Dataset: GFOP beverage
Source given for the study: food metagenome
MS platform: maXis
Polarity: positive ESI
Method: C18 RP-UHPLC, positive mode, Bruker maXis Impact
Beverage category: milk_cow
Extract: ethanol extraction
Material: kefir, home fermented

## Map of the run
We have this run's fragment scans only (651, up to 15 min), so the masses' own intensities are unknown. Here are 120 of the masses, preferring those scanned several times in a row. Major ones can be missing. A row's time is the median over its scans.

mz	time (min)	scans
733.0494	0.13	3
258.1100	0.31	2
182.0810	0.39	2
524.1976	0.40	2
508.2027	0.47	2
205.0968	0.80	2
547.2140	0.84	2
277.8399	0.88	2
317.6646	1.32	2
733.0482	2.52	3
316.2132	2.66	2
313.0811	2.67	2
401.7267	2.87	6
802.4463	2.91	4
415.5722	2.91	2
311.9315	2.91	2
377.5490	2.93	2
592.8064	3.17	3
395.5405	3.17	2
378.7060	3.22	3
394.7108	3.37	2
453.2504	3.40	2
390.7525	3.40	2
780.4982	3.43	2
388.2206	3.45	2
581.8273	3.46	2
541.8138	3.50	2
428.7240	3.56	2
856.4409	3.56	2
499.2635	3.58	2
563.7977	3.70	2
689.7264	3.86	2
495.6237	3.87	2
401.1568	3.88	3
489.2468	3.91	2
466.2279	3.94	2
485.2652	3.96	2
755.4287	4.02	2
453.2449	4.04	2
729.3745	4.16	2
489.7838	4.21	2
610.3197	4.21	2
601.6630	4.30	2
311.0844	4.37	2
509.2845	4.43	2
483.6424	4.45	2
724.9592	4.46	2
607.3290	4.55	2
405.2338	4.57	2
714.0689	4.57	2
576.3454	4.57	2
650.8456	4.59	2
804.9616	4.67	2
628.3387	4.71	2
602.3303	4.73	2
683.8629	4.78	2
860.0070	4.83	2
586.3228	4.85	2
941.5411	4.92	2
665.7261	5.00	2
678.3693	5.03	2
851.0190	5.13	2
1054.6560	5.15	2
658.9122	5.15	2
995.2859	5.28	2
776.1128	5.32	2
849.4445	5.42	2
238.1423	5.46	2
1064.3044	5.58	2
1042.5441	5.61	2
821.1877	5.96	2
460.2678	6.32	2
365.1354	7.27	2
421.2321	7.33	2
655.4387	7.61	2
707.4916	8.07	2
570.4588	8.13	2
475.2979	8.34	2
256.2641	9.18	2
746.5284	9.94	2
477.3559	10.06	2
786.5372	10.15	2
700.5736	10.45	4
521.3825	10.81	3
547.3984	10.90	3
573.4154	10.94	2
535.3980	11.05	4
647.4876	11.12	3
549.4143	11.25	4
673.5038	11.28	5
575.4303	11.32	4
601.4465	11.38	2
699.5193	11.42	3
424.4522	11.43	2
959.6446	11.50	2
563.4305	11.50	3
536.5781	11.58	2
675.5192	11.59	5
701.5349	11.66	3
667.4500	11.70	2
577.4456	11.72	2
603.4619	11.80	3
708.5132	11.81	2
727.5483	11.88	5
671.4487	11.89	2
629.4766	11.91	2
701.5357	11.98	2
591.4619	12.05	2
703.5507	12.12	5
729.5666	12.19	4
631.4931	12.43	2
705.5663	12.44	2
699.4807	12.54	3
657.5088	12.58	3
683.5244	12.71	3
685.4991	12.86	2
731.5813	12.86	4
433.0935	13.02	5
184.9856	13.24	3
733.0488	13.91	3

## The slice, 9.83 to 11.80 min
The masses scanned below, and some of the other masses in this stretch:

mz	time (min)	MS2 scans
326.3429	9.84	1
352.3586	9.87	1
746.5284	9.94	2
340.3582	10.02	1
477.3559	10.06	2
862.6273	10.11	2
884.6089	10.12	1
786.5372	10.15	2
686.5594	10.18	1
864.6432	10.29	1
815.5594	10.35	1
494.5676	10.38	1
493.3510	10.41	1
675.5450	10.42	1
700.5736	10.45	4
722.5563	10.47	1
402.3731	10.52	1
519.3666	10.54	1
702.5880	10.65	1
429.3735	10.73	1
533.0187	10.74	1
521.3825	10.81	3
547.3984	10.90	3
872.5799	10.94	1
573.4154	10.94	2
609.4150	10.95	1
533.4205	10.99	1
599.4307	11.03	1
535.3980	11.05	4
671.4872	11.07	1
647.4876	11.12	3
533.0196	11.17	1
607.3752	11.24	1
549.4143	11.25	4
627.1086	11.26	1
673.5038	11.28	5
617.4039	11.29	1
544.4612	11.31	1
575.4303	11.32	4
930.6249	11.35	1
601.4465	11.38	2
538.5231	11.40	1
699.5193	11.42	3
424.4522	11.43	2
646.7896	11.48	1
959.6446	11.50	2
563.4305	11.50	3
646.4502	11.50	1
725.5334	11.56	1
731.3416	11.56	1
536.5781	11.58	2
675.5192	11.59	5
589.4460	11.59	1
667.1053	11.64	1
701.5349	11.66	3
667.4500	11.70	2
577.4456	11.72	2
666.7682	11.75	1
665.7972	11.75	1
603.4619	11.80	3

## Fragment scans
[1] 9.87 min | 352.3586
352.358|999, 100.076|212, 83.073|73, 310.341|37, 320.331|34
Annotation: Composition C23H46NO+; not identified further. This scan alone may not settle the call.
Annotated peaks: 100.076 C5H10NO+; 320.331 C22H42N+ (loss of CH4O); 352.358 C23H46NO+ (precursor)

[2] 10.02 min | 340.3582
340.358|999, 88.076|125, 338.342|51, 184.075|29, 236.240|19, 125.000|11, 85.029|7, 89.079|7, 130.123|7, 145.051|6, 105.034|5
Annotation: Likely formula C22H45NO ([M+H]+, ion C22H46NO+). This scan alone may not settle the call.
Annotated peaks: 88.076 C4H10NO+; 130.123 C7H16NO+; 340.358 C22H46NO+ (precursor)
Possible structures for C22H45NO [M+H]+ (probability): 10% N-octadecylbutanamide, CCCCCCCCCCCCCCCCCCNC(=O)CCC; 5% 4-octadecylmorpholine, CCCCCCCCCCCCCCCCCCN1CCOCC1; 3% 2-methyl-N-octadecylpropanamide, CCCCCCCCCCCCCCCCCCNC(=O)C(C)C; 82% other

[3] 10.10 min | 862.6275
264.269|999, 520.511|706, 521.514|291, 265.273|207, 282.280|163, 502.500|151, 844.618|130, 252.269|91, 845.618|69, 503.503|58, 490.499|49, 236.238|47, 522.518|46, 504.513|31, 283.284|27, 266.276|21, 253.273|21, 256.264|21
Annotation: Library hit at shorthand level: Hex2Cer 18:1;O2/16:0 | C46H87NO13 | [M+H]+. Double-bond positions are not determined. Compound class: dihexosylceramide.
Annotated peaks: 252.269 C17H34N+; 256.264 C16H34NO+; 264.269 C18H34N+; 282.280 C18H36NO+; 490.499 C33H64NO+; 502.500 C34H64NO+; 504.513 C34H66NO+; 520.511 C34H66NO2+; 844.618 C46H86NO12+ (loss of H2O)

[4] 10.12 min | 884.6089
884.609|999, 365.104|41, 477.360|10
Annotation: Comes out with scan 3, and together they fit one molecule, C46H87NO13, as [M+H]+ there and [M+Na]+ here. A weak lead: Hex2Cer 34:1;O2, C46H87NO13, [M+Na]+. Another ion of the same compound would help confirm this.

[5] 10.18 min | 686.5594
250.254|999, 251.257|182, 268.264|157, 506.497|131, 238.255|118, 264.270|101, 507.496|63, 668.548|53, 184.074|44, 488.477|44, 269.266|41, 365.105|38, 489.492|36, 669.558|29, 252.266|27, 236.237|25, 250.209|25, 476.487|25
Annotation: A weak lead: HexCer 33:1;O2, C39H75NO8, [M+H]+.
Annotated peaks: 238.255 C16H32N+; 250.254 C17H32N+; 264.270 C18H34N+; 268.264 C17H34NO+; 506.497 C33H64NO2+; 507.496 C37H63+; 668.548 C39H74NO7+ (loss of H2O)

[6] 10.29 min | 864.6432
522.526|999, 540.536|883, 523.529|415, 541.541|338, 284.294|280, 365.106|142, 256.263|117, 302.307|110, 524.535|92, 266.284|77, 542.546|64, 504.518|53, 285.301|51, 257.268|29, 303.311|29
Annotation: A weak lead: Hex2Cer 34:0;O2, C46H89NO13, [M+H]+. This scan alone may not settle the call.
Annotated peaks: 256.263 C16H34NO+; 266.284 C18H36N+; 284.294 C18H38NO+; 302.307 C18H40NO2+; 365.106 C14H21O11+; 522.526 C34H68NO2+; 540.536 C34H70NO3+

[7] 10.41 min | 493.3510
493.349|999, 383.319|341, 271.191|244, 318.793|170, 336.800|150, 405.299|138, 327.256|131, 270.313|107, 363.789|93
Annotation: Best ion formula, uncertain: C27H50NaO6+.
Annotated peaks: 271.191 C15H27O4+; 327.256 C19H35O4+; 383.319 C23H43O4+; 493.349 C27H50NaO6+ (precursor)

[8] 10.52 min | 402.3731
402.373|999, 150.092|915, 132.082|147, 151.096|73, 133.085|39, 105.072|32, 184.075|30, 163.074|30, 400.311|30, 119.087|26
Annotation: Likely formula C27H47NO ([M+H]+, ion C27H48NO+).
Annotated peaks: 132.082 C9H10N+; 150.092 C9H12NO+; 402.373 C27H48NO+ (precursor)
Possible structures for C27H47NO [M+H]+ (probability): 18% N-octadecyl-3-phenylpropanamide, CCCCCCCCCCCCCCCCCCNC(=O)CCc1ccccc1; 11% CCCCCCCCCCCCCCCCCCNC(=O)c1ccc(CC)cc1 (in silico); 71% other

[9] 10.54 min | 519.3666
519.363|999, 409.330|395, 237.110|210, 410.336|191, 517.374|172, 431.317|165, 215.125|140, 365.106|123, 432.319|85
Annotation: Best ion formula, uncertain: C29H52NaO6+.
Annotated peaks: 215.125 C9H20NaO4+; 519.363 C29H52NaO6+ (precursor)

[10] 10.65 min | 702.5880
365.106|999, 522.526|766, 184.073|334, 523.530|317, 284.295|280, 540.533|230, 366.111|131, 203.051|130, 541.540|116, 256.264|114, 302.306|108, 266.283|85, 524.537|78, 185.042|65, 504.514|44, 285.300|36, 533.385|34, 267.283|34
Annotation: Losses from the precursor: C6H10O5 to 540.533, C6H12O6 to 522.526. No confident formula. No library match.

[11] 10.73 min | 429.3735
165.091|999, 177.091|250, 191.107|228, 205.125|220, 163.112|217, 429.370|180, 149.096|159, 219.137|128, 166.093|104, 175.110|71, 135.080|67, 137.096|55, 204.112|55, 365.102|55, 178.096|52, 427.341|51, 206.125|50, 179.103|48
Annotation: Best ion formula, uncertain: C29H49O2+.
Annotated peaks: 135.080 C9H11O+; 137.096 C9H13O+; 149.096 C10H13O+; 163.112 C11H15O+; 165.091 C10H13O2+; 175.110 C12H15O+; 177.091 C11H13O2+; 191.107 C12H15O2+; 219.137 C14H19O2+; 429.370 C29H49O2+ (precursor)

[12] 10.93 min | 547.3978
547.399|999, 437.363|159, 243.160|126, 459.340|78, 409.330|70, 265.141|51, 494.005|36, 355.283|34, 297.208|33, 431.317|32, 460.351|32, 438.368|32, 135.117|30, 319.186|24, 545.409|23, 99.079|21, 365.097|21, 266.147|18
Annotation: Best ion formula, uncertain: C31H56NaO6+.
Annotated peaks: 99.079 C6H11O+; 135.117 C10H15+; 243.160 C13H23O4+; 297.208 C17H29O4+; 319.186 C17H28NaO4+; 547.399 C31H56NaO6+ (precursor)

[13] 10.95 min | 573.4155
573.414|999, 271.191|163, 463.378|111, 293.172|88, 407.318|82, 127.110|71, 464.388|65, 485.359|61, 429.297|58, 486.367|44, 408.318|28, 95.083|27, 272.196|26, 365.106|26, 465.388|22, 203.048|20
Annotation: Best ion formula, uncertain: C33H58NaO6+.
Annotated peaks: 127.110 C8H15O+; 271.191 C15H27O4+; 407.318 C25H43O4+; 429.297 C25H42NaO4+; 573.414 C33H58NaO6+ (precursor)

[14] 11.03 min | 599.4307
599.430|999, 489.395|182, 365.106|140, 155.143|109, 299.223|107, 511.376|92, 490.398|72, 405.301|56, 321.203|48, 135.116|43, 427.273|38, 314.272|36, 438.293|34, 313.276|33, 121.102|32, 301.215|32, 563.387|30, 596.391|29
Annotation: Best ion formula, uncertain: C35H60NaO6+.
Annotated peaks: 121.102 C9H13+; 135.116 C10H15+; 155.143 C10H19O+; 299.223 C17H31O4+; 313.276 C19H37O3+; 405.301 C25H41O4+; 599.430 C35H60NaO6+ (precursor)

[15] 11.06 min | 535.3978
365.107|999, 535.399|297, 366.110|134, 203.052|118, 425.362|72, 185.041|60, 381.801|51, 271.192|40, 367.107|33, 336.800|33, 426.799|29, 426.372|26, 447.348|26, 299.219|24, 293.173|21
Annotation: Composition C30H56NaO6+; not identified further. This scan alone may not settle the call. Some main peaks are unassigned, so the spectrum may be mixed.

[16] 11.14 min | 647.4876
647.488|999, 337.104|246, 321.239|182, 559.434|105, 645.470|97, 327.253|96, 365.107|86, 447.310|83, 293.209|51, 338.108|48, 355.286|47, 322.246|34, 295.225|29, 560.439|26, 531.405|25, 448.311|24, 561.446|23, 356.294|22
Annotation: Tentative formulas, best first: C37H68NaO7+, score 0.09. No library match.

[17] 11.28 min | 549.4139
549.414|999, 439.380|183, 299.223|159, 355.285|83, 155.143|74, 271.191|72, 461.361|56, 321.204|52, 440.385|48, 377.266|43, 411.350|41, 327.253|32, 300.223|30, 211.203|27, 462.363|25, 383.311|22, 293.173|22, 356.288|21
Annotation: Best ion formula, uncertain: C31H58NaO6+.
Annotated peaks: 155.143 C10H19O+; 271.191 C15H27O4+; 299.223 C17H31O4+; 321.204 C17H30NaO4+; 377.266 C21H38NaO4+; 383.311 C21H44NaO4+; 411.350 C25H47O4+; 439.380 C27H51O4+; 549.414 C31H58NaO6+ (precursor)

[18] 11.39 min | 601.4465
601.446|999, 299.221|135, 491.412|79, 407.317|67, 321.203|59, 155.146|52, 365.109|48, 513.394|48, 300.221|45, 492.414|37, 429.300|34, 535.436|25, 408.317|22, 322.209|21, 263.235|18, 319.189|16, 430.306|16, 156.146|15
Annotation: Best ion formula, uncertain: C35H62NaO6+.
Annotated peaks: 407.317 C25H43O4+; 429.300 C25H42NaO4+; 491.412 C31H55O4+; 601.446 C35H62NaO6+ (precursor)

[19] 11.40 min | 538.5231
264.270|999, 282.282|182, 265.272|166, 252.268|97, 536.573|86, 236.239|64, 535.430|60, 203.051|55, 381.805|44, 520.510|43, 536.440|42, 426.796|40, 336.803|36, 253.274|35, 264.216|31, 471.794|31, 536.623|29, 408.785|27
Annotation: Tentative formulas, best first: C34H68NO3+, score 0.75. The first would be C34H67NO3 as [M+H]+. Under C34H68NO3+: fragment formulas: 520.510 C34H66NO2+, 264.270 C18H34N+, 252.268 C17H34N+, 236.239 C16H30N+. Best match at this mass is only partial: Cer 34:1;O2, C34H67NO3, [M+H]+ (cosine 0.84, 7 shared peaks).

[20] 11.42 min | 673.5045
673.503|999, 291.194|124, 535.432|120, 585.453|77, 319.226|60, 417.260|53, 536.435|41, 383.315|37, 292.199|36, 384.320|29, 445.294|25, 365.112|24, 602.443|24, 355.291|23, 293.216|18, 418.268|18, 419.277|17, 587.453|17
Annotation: Best ion formula, uncertain: C39H70NaO7+.
Annotated peaks: 417.260 C23H38NaO5+; 445.294 C25H42NaO5+; 673.503 C39H70NaO7+ (precursor)

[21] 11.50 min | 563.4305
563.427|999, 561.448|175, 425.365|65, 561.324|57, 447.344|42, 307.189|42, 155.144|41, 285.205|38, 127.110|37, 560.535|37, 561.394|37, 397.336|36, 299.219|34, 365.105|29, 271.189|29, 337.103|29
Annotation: Composition C32H60NaO6+; not identified further. This scan alone may not settle the call.

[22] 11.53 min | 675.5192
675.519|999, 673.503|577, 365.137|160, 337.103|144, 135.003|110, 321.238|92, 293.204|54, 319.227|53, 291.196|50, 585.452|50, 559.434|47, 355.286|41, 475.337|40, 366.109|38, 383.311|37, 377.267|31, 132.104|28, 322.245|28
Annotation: Best ion formula, uncertain: C39H72NaO7+. This scan alone may not settle the call.

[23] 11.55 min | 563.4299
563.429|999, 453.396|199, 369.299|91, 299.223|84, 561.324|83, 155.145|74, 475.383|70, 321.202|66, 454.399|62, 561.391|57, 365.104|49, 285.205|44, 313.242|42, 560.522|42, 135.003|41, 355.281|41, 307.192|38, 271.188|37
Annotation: Best ion formula, uncertain: C32H60NaO6+.
Annotated peaks: 299.223 C17H31O4+; 307.192 C18H27O4+; 321.202 C17H30NaO4+; 453.396 C28H53O4+; 563.429 C32H60NaO6+ (precursor)

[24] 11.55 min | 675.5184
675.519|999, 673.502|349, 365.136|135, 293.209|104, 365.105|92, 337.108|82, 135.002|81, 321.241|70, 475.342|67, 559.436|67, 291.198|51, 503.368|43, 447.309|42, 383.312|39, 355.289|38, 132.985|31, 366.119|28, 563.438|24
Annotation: Best ion formula, uncertain: C39H72NaO7+. This scan alone may not settle the call.

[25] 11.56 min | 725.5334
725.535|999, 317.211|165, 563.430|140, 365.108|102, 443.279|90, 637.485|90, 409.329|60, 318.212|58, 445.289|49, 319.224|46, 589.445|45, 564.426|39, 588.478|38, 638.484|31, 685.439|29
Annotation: Best ion formula, uncertain: C43H74NaO7+.
Annotated peaks: 445.289 C25H42NaO5+; 725.535 C43H74NaO7+ (precursor)

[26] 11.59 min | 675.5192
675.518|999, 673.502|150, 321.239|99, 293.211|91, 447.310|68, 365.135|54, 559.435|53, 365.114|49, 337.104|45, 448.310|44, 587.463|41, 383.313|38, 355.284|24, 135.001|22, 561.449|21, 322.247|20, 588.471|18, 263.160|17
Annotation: Composition C39H72NaO7+; not identified further. Likely class: Glycerolipids.
Annotated peaks: 263.160 C14H24NaO3+; 321.239 C18H34NaO3+; 447.310 C25H44NaO5+; 559.435 C33H60NaO5+; 675.518 C39H72NaO7+ (precursor)

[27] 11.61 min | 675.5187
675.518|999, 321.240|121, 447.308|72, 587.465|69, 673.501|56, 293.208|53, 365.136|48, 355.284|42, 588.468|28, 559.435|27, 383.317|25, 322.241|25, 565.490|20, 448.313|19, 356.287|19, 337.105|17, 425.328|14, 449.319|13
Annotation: Best ion formula, uncertain: C39H72NaO7+.
Annotated peaks: 383.317 C23H43O4+; 425.328 C25H45O5+; 447.308 C25H44NaO5+; 449.319 C25H46NaO5+; 559.435 C33H60NaO5+; 565.490 C37H66NaO2+; 675.518 C39H72NaO7+ (precursor)

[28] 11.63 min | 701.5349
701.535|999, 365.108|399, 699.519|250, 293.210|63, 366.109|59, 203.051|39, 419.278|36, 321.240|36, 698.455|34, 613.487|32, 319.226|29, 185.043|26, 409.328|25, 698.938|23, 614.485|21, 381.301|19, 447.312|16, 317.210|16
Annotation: Best ion formula, uncertain: C41H74NaO7+. This scan alone may not settle the call.

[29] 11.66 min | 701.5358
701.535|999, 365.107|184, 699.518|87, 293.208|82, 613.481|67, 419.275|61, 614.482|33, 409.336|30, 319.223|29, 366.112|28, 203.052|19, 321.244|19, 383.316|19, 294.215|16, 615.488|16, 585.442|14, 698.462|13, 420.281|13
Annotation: Best ion formula, uncertain: C41H74NaO7+. This scan alone may not settle the call.

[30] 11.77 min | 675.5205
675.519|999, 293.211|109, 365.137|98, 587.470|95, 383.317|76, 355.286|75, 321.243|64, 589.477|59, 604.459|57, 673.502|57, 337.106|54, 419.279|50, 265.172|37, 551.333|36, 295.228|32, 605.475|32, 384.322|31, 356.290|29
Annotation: Best ion formula, uncertain: C39H72NaO7+.
Annotated peaks: 295.228 C18H31O3+; 321.243 C20H33O3+; 355.286 C21H39O4+; 383.317 C23H43O4+; 419.279 C23H40NaO5+; 587.470 C37H63O5+; 675.519 C39H72NaO7+ (precursor)

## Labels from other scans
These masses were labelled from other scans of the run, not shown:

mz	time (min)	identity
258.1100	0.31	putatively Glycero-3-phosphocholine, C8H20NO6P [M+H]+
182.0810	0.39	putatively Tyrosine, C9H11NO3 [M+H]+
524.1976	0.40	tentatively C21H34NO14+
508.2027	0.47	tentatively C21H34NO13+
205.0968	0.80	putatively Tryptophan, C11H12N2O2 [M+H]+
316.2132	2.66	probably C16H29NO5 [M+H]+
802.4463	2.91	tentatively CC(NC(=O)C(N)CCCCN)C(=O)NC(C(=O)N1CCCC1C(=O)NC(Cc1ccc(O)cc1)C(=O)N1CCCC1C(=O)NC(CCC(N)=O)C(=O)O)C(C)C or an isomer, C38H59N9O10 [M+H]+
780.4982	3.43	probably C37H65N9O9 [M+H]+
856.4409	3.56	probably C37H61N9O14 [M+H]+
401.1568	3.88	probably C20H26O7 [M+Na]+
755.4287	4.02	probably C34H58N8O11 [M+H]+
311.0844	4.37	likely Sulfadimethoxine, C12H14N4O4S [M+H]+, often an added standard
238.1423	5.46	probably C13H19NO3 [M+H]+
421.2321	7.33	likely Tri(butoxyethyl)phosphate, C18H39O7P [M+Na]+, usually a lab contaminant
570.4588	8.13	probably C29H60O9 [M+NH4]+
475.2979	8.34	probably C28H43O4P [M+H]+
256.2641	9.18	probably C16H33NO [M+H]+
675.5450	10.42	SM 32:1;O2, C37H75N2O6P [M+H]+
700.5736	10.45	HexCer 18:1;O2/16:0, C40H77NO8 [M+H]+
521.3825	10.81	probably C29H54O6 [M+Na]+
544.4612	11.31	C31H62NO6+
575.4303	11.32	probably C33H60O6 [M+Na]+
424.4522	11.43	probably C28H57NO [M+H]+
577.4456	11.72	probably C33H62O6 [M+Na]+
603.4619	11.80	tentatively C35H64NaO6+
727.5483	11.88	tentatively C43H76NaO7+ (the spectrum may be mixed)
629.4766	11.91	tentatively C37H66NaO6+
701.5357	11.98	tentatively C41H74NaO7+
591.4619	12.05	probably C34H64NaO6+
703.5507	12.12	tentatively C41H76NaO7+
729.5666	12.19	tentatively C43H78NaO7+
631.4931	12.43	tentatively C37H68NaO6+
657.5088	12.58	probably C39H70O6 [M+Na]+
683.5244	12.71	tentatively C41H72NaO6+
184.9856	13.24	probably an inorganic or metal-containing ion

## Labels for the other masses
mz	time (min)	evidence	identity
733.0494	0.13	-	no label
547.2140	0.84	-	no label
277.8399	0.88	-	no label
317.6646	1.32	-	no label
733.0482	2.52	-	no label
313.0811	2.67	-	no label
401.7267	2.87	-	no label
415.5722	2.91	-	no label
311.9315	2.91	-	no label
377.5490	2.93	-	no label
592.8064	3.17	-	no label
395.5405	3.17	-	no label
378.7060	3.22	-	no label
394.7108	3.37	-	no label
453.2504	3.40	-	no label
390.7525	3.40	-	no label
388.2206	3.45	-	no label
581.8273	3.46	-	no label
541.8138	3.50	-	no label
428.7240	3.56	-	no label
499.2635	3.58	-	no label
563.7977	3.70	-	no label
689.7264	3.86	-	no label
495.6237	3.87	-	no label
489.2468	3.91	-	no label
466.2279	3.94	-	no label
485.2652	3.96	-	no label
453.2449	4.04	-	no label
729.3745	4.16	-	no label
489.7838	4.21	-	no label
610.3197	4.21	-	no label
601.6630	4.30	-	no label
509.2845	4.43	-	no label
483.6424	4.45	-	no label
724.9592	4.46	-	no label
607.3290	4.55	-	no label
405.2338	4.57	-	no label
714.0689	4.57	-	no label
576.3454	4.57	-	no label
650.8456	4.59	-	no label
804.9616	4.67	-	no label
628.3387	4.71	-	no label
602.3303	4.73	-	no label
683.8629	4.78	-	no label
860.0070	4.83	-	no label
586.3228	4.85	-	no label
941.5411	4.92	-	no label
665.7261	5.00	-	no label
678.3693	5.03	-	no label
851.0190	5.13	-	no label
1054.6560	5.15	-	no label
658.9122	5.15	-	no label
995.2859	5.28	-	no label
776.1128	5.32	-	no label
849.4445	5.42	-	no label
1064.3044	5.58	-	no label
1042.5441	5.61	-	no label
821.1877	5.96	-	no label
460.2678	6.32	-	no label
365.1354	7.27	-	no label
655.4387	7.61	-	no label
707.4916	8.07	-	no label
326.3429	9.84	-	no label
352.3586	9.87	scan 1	probably C23H46NO+
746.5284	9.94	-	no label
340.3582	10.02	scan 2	probably C22H45NO [M+H]+
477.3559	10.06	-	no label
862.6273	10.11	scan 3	putatively Hex2Cer 18:1;O2/16:0, C46H87NO13 [M+H]+
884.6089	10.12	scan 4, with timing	probably [M+Na]+ of the molecule that gives 862.6273 (putatively Hex2Cer 18:1;O2/16:0)
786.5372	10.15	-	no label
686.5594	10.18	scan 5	tentatively HexCer 33:1;O2, C39H75NO8 [M+H]+
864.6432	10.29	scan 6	tentatively Hex2Cer 34:0;O2, C46H89NO13 [M+H]+
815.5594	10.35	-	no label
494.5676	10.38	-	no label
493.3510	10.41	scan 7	tentatively C27H50NaO6+
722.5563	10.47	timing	probably [M+Na]+ of the molecule that gives 700.5736 (HexCer 18:1;O2/16:0)
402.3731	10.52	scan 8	probably C27H47NO [M+H]+
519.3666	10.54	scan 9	tentatively C29H52NaO6+
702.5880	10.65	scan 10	no label
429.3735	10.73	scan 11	tentatively C29H49O2+
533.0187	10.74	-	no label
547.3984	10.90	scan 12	tentatively C31H56NaO6+
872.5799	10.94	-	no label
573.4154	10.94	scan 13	tentatively C33H58NaO6+
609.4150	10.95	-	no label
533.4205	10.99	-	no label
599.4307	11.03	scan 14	tentatively C35H60NaO6+
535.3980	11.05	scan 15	probably C30H56NaO6+ (the spectrum may be mixed)
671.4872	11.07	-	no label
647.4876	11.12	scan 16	no label
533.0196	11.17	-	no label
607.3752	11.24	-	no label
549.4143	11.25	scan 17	tentatively C31H58NaO6+
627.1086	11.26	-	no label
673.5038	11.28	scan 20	tentatively C39H70NaO7+
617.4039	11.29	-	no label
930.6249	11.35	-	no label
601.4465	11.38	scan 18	tentatively C35H62NaO6+
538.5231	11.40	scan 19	no label
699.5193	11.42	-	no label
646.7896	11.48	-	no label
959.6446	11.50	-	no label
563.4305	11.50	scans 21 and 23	probably C32H60NaO6+
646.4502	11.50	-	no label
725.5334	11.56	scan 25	tentatively C43H74NaO7+
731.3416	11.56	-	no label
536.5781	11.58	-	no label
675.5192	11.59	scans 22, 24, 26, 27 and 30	tentatively C39H72NaO7+
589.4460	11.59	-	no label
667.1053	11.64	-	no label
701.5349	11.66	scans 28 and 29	tentatively C41H74NaO7+
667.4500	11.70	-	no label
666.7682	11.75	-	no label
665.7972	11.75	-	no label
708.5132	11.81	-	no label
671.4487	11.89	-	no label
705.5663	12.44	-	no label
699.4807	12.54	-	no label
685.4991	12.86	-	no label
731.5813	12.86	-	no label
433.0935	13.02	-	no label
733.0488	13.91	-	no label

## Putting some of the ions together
- At 10.11 min, 2 masses probably come from one molecule, putatively Hex2Cer 18:1;O2/16:0 (C46H87NO13): 862.6273 [M+H]+ and 884.6089 [M+Na]+.
- At 10.45 min, 2 masses probably come from one molecule, HexCer 18:1;O2/16:0 (C40H77NO8): 700.5736 [M+H]+ and 722.5563 [M+Na]+.